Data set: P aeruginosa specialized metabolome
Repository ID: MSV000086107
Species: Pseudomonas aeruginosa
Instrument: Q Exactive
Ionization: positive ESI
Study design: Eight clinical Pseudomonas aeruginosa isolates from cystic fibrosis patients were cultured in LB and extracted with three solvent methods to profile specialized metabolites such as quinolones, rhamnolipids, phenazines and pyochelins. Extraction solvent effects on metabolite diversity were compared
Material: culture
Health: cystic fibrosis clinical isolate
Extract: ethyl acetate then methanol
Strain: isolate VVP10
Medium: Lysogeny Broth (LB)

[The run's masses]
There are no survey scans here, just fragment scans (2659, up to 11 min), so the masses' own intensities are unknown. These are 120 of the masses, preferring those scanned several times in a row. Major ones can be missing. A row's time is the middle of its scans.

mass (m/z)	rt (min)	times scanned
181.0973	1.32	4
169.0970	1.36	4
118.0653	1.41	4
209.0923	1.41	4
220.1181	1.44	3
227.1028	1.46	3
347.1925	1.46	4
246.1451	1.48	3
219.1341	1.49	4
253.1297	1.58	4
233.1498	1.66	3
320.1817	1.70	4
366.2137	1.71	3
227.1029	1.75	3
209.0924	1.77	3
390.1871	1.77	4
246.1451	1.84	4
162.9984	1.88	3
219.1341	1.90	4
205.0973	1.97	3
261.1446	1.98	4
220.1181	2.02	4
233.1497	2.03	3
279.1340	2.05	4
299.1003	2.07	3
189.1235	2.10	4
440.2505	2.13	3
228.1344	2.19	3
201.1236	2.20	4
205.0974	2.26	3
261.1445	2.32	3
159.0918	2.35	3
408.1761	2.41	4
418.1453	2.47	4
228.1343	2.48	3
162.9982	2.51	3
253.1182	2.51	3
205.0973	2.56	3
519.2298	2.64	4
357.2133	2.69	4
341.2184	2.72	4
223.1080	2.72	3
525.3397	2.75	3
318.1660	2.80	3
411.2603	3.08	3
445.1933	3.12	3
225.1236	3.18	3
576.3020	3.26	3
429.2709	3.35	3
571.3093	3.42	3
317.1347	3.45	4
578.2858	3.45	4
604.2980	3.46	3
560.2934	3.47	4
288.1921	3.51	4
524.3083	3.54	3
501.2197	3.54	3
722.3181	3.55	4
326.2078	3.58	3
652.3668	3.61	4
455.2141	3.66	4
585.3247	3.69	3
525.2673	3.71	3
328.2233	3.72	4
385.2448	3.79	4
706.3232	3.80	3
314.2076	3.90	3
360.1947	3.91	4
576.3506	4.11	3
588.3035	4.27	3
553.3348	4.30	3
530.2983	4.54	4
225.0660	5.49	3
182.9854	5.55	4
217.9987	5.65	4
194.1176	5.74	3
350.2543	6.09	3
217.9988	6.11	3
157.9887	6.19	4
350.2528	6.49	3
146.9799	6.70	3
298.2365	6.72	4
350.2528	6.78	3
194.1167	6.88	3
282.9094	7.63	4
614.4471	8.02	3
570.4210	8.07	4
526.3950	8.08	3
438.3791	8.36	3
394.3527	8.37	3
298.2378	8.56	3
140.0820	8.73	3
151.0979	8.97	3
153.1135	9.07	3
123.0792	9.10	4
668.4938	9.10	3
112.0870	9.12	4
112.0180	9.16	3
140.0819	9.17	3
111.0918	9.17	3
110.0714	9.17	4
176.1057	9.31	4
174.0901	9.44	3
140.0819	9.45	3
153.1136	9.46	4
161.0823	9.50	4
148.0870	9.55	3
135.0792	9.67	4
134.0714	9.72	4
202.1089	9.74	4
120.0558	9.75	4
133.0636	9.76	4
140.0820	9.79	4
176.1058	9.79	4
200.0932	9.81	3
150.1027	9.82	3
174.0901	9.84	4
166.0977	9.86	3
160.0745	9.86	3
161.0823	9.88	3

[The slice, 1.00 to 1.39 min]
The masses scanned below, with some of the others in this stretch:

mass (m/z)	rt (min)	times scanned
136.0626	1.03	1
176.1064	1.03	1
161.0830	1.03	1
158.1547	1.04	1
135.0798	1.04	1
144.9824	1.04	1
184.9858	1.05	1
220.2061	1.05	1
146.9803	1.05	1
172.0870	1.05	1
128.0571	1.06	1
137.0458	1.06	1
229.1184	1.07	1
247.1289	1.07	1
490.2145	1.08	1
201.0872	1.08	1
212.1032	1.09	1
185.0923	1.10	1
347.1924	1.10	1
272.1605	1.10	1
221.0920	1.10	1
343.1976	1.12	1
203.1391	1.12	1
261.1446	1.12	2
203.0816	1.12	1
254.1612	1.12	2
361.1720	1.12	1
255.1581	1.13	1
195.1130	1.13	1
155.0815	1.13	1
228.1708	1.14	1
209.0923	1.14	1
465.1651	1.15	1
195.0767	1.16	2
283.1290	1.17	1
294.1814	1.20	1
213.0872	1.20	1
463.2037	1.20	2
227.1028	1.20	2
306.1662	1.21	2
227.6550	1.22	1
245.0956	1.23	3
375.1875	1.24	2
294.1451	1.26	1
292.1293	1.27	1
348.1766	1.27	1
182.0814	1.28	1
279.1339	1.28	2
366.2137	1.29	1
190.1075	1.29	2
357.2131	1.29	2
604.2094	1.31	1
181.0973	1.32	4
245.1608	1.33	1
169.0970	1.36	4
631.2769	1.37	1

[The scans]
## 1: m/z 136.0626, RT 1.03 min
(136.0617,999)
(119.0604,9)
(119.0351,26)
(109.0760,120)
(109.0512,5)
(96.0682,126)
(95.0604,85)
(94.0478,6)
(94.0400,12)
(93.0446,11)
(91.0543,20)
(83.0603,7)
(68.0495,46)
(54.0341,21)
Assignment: Composition C5H6N5+; not identified further.

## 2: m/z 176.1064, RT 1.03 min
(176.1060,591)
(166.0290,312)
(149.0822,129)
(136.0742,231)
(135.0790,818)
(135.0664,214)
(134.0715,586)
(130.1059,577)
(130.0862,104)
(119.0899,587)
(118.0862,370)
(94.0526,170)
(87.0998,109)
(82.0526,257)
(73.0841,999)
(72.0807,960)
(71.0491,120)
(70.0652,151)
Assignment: Best ion formula, uncertain: C11H14NO+. This scan alone may not settle the call.

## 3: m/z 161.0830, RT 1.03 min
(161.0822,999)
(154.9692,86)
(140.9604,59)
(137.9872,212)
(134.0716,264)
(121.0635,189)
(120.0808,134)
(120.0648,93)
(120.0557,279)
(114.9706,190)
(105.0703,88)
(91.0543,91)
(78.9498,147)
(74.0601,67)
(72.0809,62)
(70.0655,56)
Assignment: Best ion formula, uncertain: C8H9N4+.

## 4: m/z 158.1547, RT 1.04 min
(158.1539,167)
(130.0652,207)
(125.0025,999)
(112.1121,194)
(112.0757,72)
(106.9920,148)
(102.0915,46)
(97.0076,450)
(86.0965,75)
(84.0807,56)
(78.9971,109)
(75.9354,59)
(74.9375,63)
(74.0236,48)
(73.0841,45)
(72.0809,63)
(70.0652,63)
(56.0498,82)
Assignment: Likely formula C9H19NO ([M+H]+, ion C9H20NO+). Some main peaks are unassigned, so the spectrum may be mixed.

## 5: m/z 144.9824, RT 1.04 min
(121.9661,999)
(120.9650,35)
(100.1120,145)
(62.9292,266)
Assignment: Likely inorganic or metal-containing ion. This scan alone may not settle the call. Confidence 0.78.

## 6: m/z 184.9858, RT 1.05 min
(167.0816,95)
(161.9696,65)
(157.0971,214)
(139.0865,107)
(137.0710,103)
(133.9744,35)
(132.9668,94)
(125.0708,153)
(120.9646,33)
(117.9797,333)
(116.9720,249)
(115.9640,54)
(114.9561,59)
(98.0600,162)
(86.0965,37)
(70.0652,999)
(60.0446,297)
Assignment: Likely inorganic or metal-containing ion. This scan alone may not settle the call. Confidence 0.78.

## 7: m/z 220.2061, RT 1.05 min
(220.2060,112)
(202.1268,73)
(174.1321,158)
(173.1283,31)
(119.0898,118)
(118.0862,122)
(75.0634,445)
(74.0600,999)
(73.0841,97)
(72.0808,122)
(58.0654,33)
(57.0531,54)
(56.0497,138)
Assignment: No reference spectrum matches. No confident formula. Small ions: 72.0808 C4H10N+, 56.0497 C3H6N+.

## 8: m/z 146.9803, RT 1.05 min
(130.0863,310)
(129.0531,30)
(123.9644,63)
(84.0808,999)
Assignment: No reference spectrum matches. No confident formula.

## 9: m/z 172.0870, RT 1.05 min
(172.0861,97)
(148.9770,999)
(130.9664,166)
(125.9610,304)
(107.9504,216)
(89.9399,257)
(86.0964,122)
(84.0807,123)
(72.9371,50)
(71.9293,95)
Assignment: Likely inorganic or metal-containing ion. Confidence 0.80.

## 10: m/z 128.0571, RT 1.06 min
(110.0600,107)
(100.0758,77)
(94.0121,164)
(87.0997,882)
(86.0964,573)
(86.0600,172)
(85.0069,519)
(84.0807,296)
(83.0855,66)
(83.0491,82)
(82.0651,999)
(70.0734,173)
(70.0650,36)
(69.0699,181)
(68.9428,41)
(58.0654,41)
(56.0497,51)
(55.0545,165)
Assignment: Best ion formula, uncertain: C3H6N5O+. The call may need more than this one scan. Some main peaks are unassigned, so the spectrum may be mixed.

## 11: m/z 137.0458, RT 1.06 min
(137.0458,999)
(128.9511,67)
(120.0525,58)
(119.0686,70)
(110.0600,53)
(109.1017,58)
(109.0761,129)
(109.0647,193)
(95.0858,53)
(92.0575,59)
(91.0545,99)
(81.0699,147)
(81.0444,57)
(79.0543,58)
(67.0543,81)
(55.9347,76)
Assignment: Best ion formula, uncertain: C5H5N4O+. The call may need more than this one scan.

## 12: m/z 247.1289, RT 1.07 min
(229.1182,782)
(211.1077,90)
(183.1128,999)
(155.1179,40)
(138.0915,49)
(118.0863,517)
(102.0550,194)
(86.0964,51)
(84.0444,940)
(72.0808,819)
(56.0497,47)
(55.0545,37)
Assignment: Tentatively H-glu-val-oh, CC(C)C(NC(=O)C(N)CCC(=O)O)C(=O)O or a related isomer (C10H18N2O5, [M+H]+). Confidence 0.66. Class: Carboxylic acids and derivatives.
Peak assignments:
  229.1182: C10H17N2O4+ loss of H2O
  211.1077: C10H15N2O3+ loss of 2 H2O
  183.1128: C9H15N2O2+ loss of CH2O2 + H2O
  155.1179: C8H15N2O+ loss of C2H4O4
  138.0915: C8H12NO+
  118.0863: C5H12NO2+
  102.0550: C4H8NO2+
  86.0964: C5H12N+
  84.0444: C4H6NO+
  72.0808: C4H10N+
  56.0497: C3H6N+

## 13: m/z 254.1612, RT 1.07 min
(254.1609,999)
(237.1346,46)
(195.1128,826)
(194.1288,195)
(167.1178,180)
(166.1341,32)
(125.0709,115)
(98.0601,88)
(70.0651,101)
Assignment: Tentatively Verpacamide A, NC(N)=NCCCC1NC(=O)C2CCCN2C1=O or a related isomer (C11H19N5O2, [M+H]+). Confidence 0.60. Class: Carboxylic acids and derivatives.
Peak assignments:
  254.1609: C11H20N5O2+ (precursor)
  237.1346: C11H17N4O2+ loss of NH3
  195.1128: C10H15N2O2+ loss of CH5N3
  194.1288: C10H16N3O+ loss of CH4N2O
  167.1178: C9H15N2O+ loss of C2H5N3O
  125.0709: C6H9N2O+
  98.0601: C5H8NO+
  70.0651: C4H8N+

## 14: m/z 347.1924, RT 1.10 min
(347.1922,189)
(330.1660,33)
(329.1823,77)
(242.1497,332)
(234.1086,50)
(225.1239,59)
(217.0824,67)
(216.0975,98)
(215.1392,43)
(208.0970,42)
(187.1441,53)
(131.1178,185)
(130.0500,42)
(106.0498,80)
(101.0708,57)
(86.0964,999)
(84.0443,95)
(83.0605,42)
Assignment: Tentatively Ile-Gln-Ser, CCC(C)C(N)C(=O)NC(CCC(N)=O)C(=O)NC(CO)C(=O)O or a related isomer (C14H26N4O6, [M+H]+). Confidence 0.51. Class: Polypeptides.
Ranked candidates for C14H26N4O6 [M+H]+:
  Ile-Gln-Ser, CCC(C)C(N)C(=O)NC(CCC(N)=O)C(=O)NC(CO)C(=O)O (20%)
  Leu-Gln-Ser, CC(C)CC(N)C(=O)NC(CCC(N)=O)C(=O)NC(CO)C(=O)O (12%)
  something else (68%)
Peak assignments:
  347.1922: C14H27N4O6+ (precursor)
  329.1823: C14H25N4O5+ loss of H2O
  242.1497: C11H20N3O3+
  234.1086: C8H16N3O5+
  225.1239: C11H17N2O3+
  217.0824: C8H13N2O5+
  216.0975: C8H14N3O4+
  215.1392: C10H19N2O3+
  208.0970: C11H14NO3+
  187.1441: C9H19N2O2+
  131.1178: C6H15N2O+
  130.0500: C5H8NO3+
  106.0498: C3H8NO3+
  101.0708: C4H9N2O+
  86.0964: C5H12N+
  84.0443: C4H6NO+
  83.0605: C4H7N2+

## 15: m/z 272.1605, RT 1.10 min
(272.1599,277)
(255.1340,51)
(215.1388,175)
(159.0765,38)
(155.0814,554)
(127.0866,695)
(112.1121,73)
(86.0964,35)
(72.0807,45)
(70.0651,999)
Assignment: Tentatively Gly-Pro-Val, CC(C)C(NC(=O)C1CCCN1C(=O)CN)C(=O)O or a related isomer (C12H21N3O4, [M+H]+). Confidence 0.68. Class: Polypeptides.
Peak assignments:
  272.1599: C12H22N3O4+ (precursor)
  255.1340: C12H19N2O4+ loss of NH3
  215.1388: C10H19N2O3+ loss of C2H3NO
  155.0814: C7H11N2O2+
  127.0866: C6H11N2O+
  112.1121: C7H14N+
  72.0807: C4H10N+
  70.0651: C4H8N+

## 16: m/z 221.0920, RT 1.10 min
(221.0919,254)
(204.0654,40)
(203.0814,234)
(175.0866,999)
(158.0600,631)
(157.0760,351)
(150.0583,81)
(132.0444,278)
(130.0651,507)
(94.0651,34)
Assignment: Tentatively Oxindolylalanine, NC(CC1C(=O)Nc2ccccc21)C(=O)O (C11H12N2O3, [M+H]+). Confidence 0.64. Class: Indoles and derivatives.
Ranked candidates for C11H12N2O3 [M+H]+:
  Oxindolylalanine, NC(CC1C(=O)Nc2ccccc21)C(=O)O (64%)
  O=C(O)C1CC2c3ccccc3NOC2N1 (4%)
  2-(3-amino-2-oxo-3,4-dihydro-1H-quinolin-4-yl)acetic acid, NC1C(=O)Nc2ccccc2C1CC(=O)O (4%)
  O=C(O)C1CC2(O)c3ccccc3NC2N1 (3%)
  something else (25%)
Peak assignments:
  221.0919: C11H13N2O3+ (precursor)
  204.0654: C11H10NO3+ loss of NH3
  203.0814: C11H11N2O2+ loss of H2O
  175.0866: C10H11N2O+ loss of CH2O2
  158.0600: C10H8NO+ loss of CH5NO2
  157.0760: C10H9N2+ loss of CH2O2 + H2O
  132.0444: C8H6NO+ loss of C3H7NO2
  130.0651: C9H8N+ loss of C2H5NO3

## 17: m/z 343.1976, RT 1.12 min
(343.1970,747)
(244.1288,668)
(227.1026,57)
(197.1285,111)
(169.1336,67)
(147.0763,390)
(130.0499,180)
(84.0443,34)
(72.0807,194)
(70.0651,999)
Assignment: [M+H]+ of C15H26N4O5; probably Val-Pro-Gln, CC(C)C(N)C(=O)N1CCCC1C(=O)NC(CCC(N)=O)C(=O)O or a near isomer. Confidence 0.70. Class: Carboxylic acids and derivatives.
Peak assignments:
  343.1970: C15H27N4O5+ (precursor)
  244.1288: C10H18N3O4+ loss of C5H9NO
  227.1026: C10H15N2O4+
  197.1285: C10H17N2O2+
  169.1336: C9H17N2O+
  147.0763: C5H11N2O3+
  130.0499: C5H8NO3+
  72.0807: C4H10N+
  70.0651: C4H8N+

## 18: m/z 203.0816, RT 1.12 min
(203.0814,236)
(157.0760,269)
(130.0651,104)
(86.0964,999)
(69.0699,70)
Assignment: Elutes with scan 16, and the two masses fit one molecule, C11H12N2O3, as [M+H]+ there and [M+H-H2O]+ here. So this ion is probably C11H11N2O2+.

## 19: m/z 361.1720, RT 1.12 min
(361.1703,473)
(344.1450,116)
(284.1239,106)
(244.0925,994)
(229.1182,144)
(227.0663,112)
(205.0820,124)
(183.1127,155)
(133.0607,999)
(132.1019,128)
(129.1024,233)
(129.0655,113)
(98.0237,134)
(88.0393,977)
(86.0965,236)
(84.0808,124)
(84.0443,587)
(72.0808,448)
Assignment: [M+H]+ of C14H24N4O7; probably Asp-Gln-Val, CC(C)C(NC(=O)C(CCC(N)=O)NC(=O)C(N)CC(=O)O)C(=O)O or a near isomer. Confidence 0.71.
Peak assignments:
  361.1703: C14H25N4O7+ (precursor)
  344.1450: C14H22N3O7+ loss of NH3
  284.1239: C12H18N3O5+ loss of C2H7NO2
  244.0925: C9H14N3O5+
  229.1182: C10H17N2O4+
  227.0663: C9H11N2O5+
  205.0820: C7H13N2O5+
  183.1127: C9H15N2O2+
  133.0607: C4H9N2O3+
  132.1019: C6H14NO2+
  129.1024: C6H13N2O+
  129.0655: C5H9N2O2+
  98.0237: C4H4NO2+
  88.0393: C3H6NO2+
  86.0965: C5H12N+
  84.0808: C5H10N+
  84.0443: C4H6NO+
  72.0808: C4H10N+

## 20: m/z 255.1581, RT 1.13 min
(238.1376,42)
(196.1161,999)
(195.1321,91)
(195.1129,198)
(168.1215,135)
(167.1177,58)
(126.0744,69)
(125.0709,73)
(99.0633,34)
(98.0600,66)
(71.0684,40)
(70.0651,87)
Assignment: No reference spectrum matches. No confident formula. Small ions: 70.0651 C4H8N+.

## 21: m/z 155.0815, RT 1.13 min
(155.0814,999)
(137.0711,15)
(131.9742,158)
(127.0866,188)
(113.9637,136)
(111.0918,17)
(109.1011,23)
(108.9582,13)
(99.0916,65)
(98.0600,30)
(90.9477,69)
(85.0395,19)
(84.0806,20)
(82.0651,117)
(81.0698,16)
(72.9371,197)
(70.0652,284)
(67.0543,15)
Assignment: Tentatively Cyclo-prolylglycine, O=C1NCC(=O)N2CCCC12 or a related isomer (C7H10N2O2, [M+H]+). Confidence 0.67.
Peak assignments:
  155.0814: C7H11N2O2+ (precursor)
  137.0711: C7H9N2O+ loss of H2O
  127.0866: C6H11N2O+ loss of CO
  111.0918: C6H11N2+ loss of CO2
  99.0916: C5H11N2+ loss of C2O2
  98.0600: C5H8NO+ loss of C2H3NO
  85.0395: C3H5N2O+ loss of C4H6O
  84.0806: C5H10N+ loss of C2HNO2
  82.0651: C5H8N+ loss of C2H3NO2
  81.0698: C6H9+ loss of CH2N2O2
  70.0652: C4H8N+ loss of C3H3NO2
  67.0543: C5H7+ loss of C2H4N2O2

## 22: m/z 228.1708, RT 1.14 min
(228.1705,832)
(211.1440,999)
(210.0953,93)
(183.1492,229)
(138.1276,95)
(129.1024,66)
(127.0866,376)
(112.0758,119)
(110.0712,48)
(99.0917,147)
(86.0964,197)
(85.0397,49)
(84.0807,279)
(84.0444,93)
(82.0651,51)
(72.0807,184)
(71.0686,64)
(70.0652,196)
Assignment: Composition C11H22N3O2+; not identified further. Confidence 0.97. Class: Carboxylic acids and derivatives.
Ranked candidates for C11H21N3O2 [M+H]+:
  3-(4-aminobutyl)-6-propan-2-ylpiperazine-2,5-dione, CC(C)C1NC(=O)C(CCCCN)NC1=O (in silico) (10%)
  something else (90%)
Peak assignments:
  228.1705: C11H22N3O2+ (precursor)
  211.1440: C11H19N2O2+ loss of NH3
  183.1492: C10H19N2O+ loss of CH3NO
  138.1276: C9H16N+ loss of C2H6N2O2
  129.1024: C6H13N2O+ loss of C5H9NO
  127.0866: C6H11N2O+
  112.0758: C6H10NO+
  110.0712: C5H8N3+
  99.0917: C5H11N2+
  86.0964: C5H12N+
  85.0397: C3H5N2O+
  84.0807: C5H10N+
  84.0444: C4H6NO+
  82.0651: C5H8N+
  72.0807: C4H10N+
  70.0652: C4H8N+

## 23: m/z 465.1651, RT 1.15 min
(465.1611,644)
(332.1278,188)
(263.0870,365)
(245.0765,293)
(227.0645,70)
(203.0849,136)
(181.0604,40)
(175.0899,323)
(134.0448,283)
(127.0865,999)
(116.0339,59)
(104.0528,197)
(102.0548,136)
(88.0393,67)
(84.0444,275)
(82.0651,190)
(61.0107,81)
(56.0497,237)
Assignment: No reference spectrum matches. Tentative formulas, best first: C17H29N4O9S+ 0.59. The first would be C17H28N4O9S as [M+H]+. Under C17H29N4O9S+: assigned product ions: 332.1278 C13H22N3O5S+, 263.0870 C9H15N2O7+, 245.0765 C9H13N2O6+, 227.0645 C13H11N2S+, 181.0604 C8H9N2O3+, 175.0899 C7H15N2OS+, 134.0448 C4H8NO4+, 127.0865 C6H11N2O+, 116.0339 C4H6NO3+, 104.0528 C4H10NS+, 102.0548 C4H8NO2+, 88.0393 C3H6NO2+, 84.0444 C4H6NO+, 82.0651 C5H8N+, 61.0107 C2H5S+, 56.0497 C3H6N+.

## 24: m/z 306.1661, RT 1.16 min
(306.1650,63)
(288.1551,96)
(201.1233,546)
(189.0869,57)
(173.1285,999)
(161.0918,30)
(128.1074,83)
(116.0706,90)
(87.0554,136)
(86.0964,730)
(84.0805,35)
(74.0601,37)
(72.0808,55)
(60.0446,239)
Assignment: Likely formula C12H23N3O6 ([M+H]+, ion C12H24N3O6+). Confidence 1.00. Class: Polypeptides.
Ranked candidates for C12H23N3O6 [M+H]+:
  Ser-Leu-Ser, CC(C)CC(NC(=O)C(N)CO)C(=O)NC(CO)C(=O)O (16%)
  Ser-Ile-Ser, CCC(C)C(NC(=O)C(N)CO)C(=O)NC(CO)C(=O)O (4%)
  something else (80%)
Peak assignments:
  306.1650: C12H24N3O6+ (precursor)
  288.1551: C12H22N3O5+ loss of H2O
  201.1233: C9H17N2O3+
  189.0869: C7H13N2O4+
  173.1285: C8H17N2O2+
  128.1074: C7H14NO+
  116.0706: C5H10NO2+
  87.0554: C3H7N2O+
  86.0964: C5H12N+
  72.0808: C4H10N+
  60.0446: C2H6NO+

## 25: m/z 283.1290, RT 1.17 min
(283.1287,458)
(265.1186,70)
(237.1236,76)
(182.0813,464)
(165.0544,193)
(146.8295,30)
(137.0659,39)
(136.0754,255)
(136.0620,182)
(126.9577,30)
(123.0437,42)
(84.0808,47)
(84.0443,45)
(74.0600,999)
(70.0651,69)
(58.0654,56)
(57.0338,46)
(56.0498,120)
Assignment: [M+H]+ of C13H18N2O5; probably Thr-Tyr, CC(O)C(N)C(=O)NC(Cc1ccc(O)cc1)C(=O)O or a near isomer. Confidence 0.75.
Peak assignments:
  283.1287: C13H19N2O5+ (precursor)
  265.1186: C13H17N2O4+ loss of H2O
  237.1236: C12H17N2O3+ loss of CH2O2
  182.0813: C9H12NO3+
  165.0544: C9H9O3+
  136.0754: C8H10NO+
  123.0437: C7H7O2+
  84.0808: C5H10N+
  84.0443: C4H6NO+
  74.0600: C3H8NO+
  70.0651: C4H8N+
  58.0654: C3H8N+
  57.0338: C3H5O+
  56.0498: C3H6N+

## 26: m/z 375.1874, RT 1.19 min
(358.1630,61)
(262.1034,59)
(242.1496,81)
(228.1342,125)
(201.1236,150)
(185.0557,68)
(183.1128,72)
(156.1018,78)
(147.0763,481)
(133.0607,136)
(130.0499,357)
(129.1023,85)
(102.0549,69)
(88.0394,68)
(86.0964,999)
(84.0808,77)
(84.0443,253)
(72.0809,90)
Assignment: Tentatively Ile-Asp-Gln, CCC(C)C(N)C(=O)NC(CC(=O)O)C(=O)NC(CCC(N)=O)C(=O)O or a related isomer (C15H26N4O7, [M+H]+). Confidence 0.51.
Peak assignments:
  262.1034: C9H16N3O6+
  242.1496: C11H20N3O3+
  228.1342: C10H18N3O3+
  201.1236: C9H17N2O3+
  185.0557: C7H9N2O4+
  183.1128: C9H15N2O2+
  156.1018: C8H14NO2+
  147.0763: C5H11N2O3+
  133.0607: C4H9N2O3+
  130.0499: C5H8NO3+
  129.1023: C6H13N2O+
  102.0549: C4H8NO2+
  88.0394: C3H6NO2+
  86.0964: C5H12N+
  84.0808: C5H10N+
  84.0443: C4H6NO+
  72.0809: C4H10N+

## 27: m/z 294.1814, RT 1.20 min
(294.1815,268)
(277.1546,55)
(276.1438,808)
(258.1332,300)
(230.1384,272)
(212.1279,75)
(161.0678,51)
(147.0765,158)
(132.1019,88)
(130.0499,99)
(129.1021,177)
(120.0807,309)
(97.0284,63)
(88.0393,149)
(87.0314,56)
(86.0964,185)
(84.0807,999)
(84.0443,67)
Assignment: Likely formula C15H23N3O3 ([M+H]+, ion C15H24N3O3+). Confidence 0.88.
Ranked candidates for C15H23N3O3 [M+H]+:
  Lysylphenylalanine, NCCCCC(N)C(=O)NC(Cc1ccccc1)C(=O)O (47%)
  phenylalanyllysine, NCCCCC(NC(=O)C(N)Cc1ccccc1)C(=O)O (6%)
  something else (47%)
Peak assignments:
  294.1815: C15H24N3O3+ (precursor)
  277.1546: C15H21N2O3+ loss of NH3
  212.1279: C11H18NO3+ loss of C4H6N2
  147.0765: C5H11N2O3+
  132.1019: C6H14NO2+
  130.0499: C5H8NO3+
  129.1021: C6H13N2O+
  120.0807: C8H10N+
  97.0284: C5H5O2+
  88.0393: C3H6NO2+
  86.0964: C5H12N+
  84.0807: C5H10N+
  84.0443: C4H6NO+

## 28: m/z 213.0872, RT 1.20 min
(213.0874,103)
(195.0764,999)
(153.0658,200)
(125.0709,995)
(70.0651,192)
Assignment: Tentatively O=C(O)CC1NC(=O)C2CCCN2C1=O or a related isomer (C9H12N2O4, [M+H]+). Confidence 0.57. Class: Carboxylic acids and derivatives.
Peak assignments:
  213.0874: C9H13N2O4+ (precursor)
  195.0764: C9H11N2O3+ loss of H2O
  153.0658: C7H9N2O2+ loss of C2H4O2
  125.0709: C6H9N2O+ loss of C3H4O3
  70.0651: C4H8N+

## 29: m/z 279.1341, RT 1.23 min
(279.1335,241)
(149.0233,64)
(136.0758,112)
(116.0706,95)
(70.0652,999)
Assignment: Likely formula C14H18N2O4 ([M+H]+, ion C14H19N2O4+). Confidence 0.96.
Peak assignments:
  279.1335: C14H19N2O4+ (precursor)
  149.0233: C8H5O3+
  136.0758: C8H10NO+
  116.0706: C5H10NO2+
  70.0652: C4H8N+

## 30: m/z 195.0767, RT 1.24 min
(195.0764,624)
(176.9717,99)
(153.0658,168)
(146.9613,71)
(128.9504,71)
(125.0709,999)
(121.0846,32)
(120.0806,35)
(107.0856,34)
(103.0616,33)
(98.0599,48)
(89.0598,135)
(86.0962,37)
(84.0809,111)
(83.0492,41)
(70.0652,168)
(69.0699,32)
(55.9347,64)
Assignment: Comes out with scan 28, and together they fit one molecule, C9H12N2O4, as [M+H]+ there and [M+H-H2O]+ here. So this ion is probably C9H11N2O3+.
Peak assignments:
  195.0764: C9H11N2O3+ (precursor)
  153.0658: C7H9N2O2+ loss of C2H2O
  125.0709: C6H9N2O+ loss of C3H2O2
  98.0599: C5H8NO+ loss of C4H3NO2
  83.0492: C5H7O+
  70.0652: C4H8N+

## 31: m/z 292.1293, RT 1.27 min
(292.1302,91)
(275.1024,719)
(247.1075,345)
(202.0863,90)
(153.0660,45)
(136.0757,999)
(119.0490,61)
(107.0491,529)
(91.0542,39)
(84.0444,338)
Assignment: Composition C14H18N3O4+; not identified further. Confidence 1.00. Class: Carboxylic acids and derivatives.
Ranked candidates for C14H17N3O4 [M+H]+:
  NC(=O)CCC1NC(=O)C(Cc2ccc(O)cc2)NC1=O (in silico) (12%)
  something else (88%)
Peak assignments:
  292.1302: C14H18N3O4+ (precursor)
  275.1024: C14H15N2O4+ loss of NH3
  247.1075: C13H15N2O3+ loss of CH3NO
  202.0863: C12H12NO2+ loss of C2H6N2O2
  153.0660: C7H9N2O2+
  136.0757: C8H10NO+
  119.0490: C8H7O+
  107.0491: C7H7O+
  84.0444: C4H6NO+

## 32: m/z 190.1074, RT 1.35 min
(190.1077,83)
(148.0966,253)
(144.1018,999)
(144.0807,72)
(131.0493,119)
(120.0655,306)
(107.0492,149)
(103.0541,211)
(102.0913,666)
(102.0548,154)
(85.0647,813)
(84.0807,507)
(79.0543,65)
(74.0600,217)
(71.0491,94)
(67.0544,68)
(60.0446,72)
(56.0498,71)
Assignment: Composition C8H16NO4+; not identified further. Confidence 1.00. Class: Carboxylic acids and derivatives.
Peak assignments:
  190.1077: C8H16NO4+ (precursor)
  148.0966: C6H14NO3+ loss of C2H2O
  144.1018: C7H14NO2+ loss of CH2O2
  120.0655: C4H10NO3+ loss of C4H6O
  107.0492: C7H7O+
  102.0913: C5H12NO+ loss of C3H4O3
  102.0548: C4H8NO2+ loss of C4H8O2
  85.0647: C5H9O+
  84.0807: C5H10N+
  79.0543: C6H7+
  74.0600: C3H8NO+
  71.0491: C4H7O+
  67.0544: C5H7+
  60.0446: C2H6NO+
  56.0498: C3H6N+

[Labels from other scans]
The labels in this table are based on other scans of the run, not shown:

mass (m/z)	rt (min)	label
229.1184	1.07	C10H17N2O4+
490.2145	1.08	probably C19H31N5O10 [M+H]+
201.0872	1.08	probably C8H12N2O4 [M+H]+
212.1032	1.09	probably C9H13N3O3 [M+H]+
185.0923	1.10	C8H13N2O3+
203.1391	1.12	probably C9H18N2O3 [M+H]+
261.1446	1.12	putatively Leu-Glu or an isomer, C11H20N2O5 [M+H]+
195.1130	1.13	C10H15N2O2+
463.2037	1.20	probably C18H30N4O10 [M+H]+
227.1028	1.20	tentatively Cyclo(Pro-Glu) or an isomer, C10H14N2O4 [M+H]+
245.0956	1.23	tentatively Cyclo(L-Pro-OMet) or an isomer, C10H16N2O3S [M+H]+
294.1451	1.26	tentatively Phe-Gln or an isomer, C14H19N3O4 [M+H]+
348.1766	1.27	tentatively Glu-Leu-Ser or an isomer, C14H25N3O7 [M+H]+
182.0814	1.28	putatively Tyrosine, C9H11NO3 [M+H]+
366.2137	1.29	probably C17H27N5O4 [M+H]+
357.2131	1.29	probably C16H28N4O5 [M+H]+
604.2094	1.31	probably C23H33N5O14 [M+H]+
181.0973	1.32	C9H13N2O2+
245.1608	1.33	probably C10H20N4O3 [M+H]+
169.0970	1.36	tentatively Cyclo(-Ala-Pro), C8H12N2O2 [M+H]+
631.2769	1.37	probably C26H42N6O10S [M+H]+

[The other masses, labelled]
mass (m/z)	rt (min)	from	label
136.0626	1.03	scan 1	probably C5H6N5+
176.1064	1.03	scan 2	tentatively C11H14NO+
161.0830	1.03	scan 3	tentatively C8H9N4+
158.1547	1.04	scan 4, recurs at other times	probably C9H19NO [M+H]+ (the spectrum may be mixed) (perhaps background, or a peak's tail)
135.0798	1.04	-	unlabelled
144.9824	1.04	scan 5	probably an inorganic or metal-containing ion
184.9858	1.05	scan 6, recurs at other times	probably an inorganic or metal-containing ion (perhaps background, or a peak's tail)
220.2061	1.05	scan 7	unlabelled
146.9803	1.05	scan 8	unlabelled
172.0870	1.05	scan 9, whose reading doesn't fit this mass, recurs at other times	unlabelled (perhaps background, or a peak's tail)
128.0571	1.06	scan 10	tentatively C3H6N5O+ (the spectrum may be mixed)
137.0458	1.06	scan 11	tentatively C5H5N4O+
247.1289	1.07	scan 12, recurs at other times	tentatively H-glu-val-oh or an isomer, C10H18N2O5 [M+H]+ (perhaps background, or a peak's tail)
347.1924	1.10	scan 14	tentatively Ile-Gln-Ser or an isomer, C14H26N4O6 [M+H]+
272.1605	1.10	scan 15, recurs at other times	tentatively Gly-Pro-Val or an isomer, C12H21N3O4 [M+H]+ (perhaps background, or a peak's tail)
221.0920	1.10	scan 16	tentatively Oxindolylalanine, C11H12N2O3 [M+H]+
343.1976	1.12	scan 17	likely Val-Pro-Gln or an isomer, C15H26N4O5 [M+H]+
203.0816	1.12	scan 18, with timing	probably [M+H-H2O]+ of the molecule that gives 221.0920 (tentatively Oxindolylalanine)
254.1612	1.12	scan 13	tentatively Verpacamide A or an isomer, C11H19N5O2 [M+H]+
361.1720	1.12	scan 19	likely Asp-Gln-Val or an isomer, C14H24N4O7 [M+H]+
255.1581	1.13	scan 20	unlabelled
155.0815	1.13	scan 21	tentatively Cyclo-prolylglycine or an isomer, C7H10N2O2 [M+H]+
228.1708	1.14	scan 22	C11H22N3O2+
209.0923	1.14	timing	probably [M+H-H2O]+ of the molecule that gives 227.1028 (tentatively Cyclo(Pro-Glu) or an isomer)
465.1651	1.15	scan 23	unlabelled
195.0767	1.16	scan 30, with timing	probably [M+H-H2O]+ of the molecule that gives 213.0872 (tentatively O=C(O)CC1NC(=O)C2CCCN2C1=O or an isomer)
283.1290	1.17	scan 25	likely Thr-Tyr or an isomer, C13H18N2O5 [M+H]+
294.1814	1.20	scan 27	probably C15H23N3O3 [M+H]+
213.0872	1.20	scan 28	tentatively O=C(O)CC1NC(=O)C2CCCN2C1=O or an isomer, C9H12N2O4 [M+H]+
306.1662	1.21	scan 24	probably C12H23N3O6 [M+H]+
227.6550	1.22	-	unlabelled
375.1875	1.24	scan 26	tentatively Ile-Asp-Gln or an isomer, C15H26N4O7 [M+H]+
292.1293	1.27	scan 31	C14H18N3O4+
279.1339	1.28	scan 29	probably C14H18N2O4 [M+H]+
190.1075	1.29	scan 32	C8H16NO4+

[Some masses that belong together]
- At 1.10 min, 2 masses probably come from one molecule, tentatively Oxindolylalanine (C11H12N2O3): 221.0920 [M+H]+ and 203.0816 [M+H-H2O]+.
- At 1.20 min, 2 masses probably come from one molecule, tentatively O=C(O)CC1NC(=O)C2CCCN2C1=O or an isomer (C9H12N2O4): 213.0872 [M+H]+ and 195.0767 [M+H-H2O]+.
- At 1.20 min, 2 masses probably come from one molecule, tentatively Cyclo(Pro-Glu) or an isomer (C10H14N2O4): 227.1028 [M+H]+ and 209.0923 [M+H-H2O]+.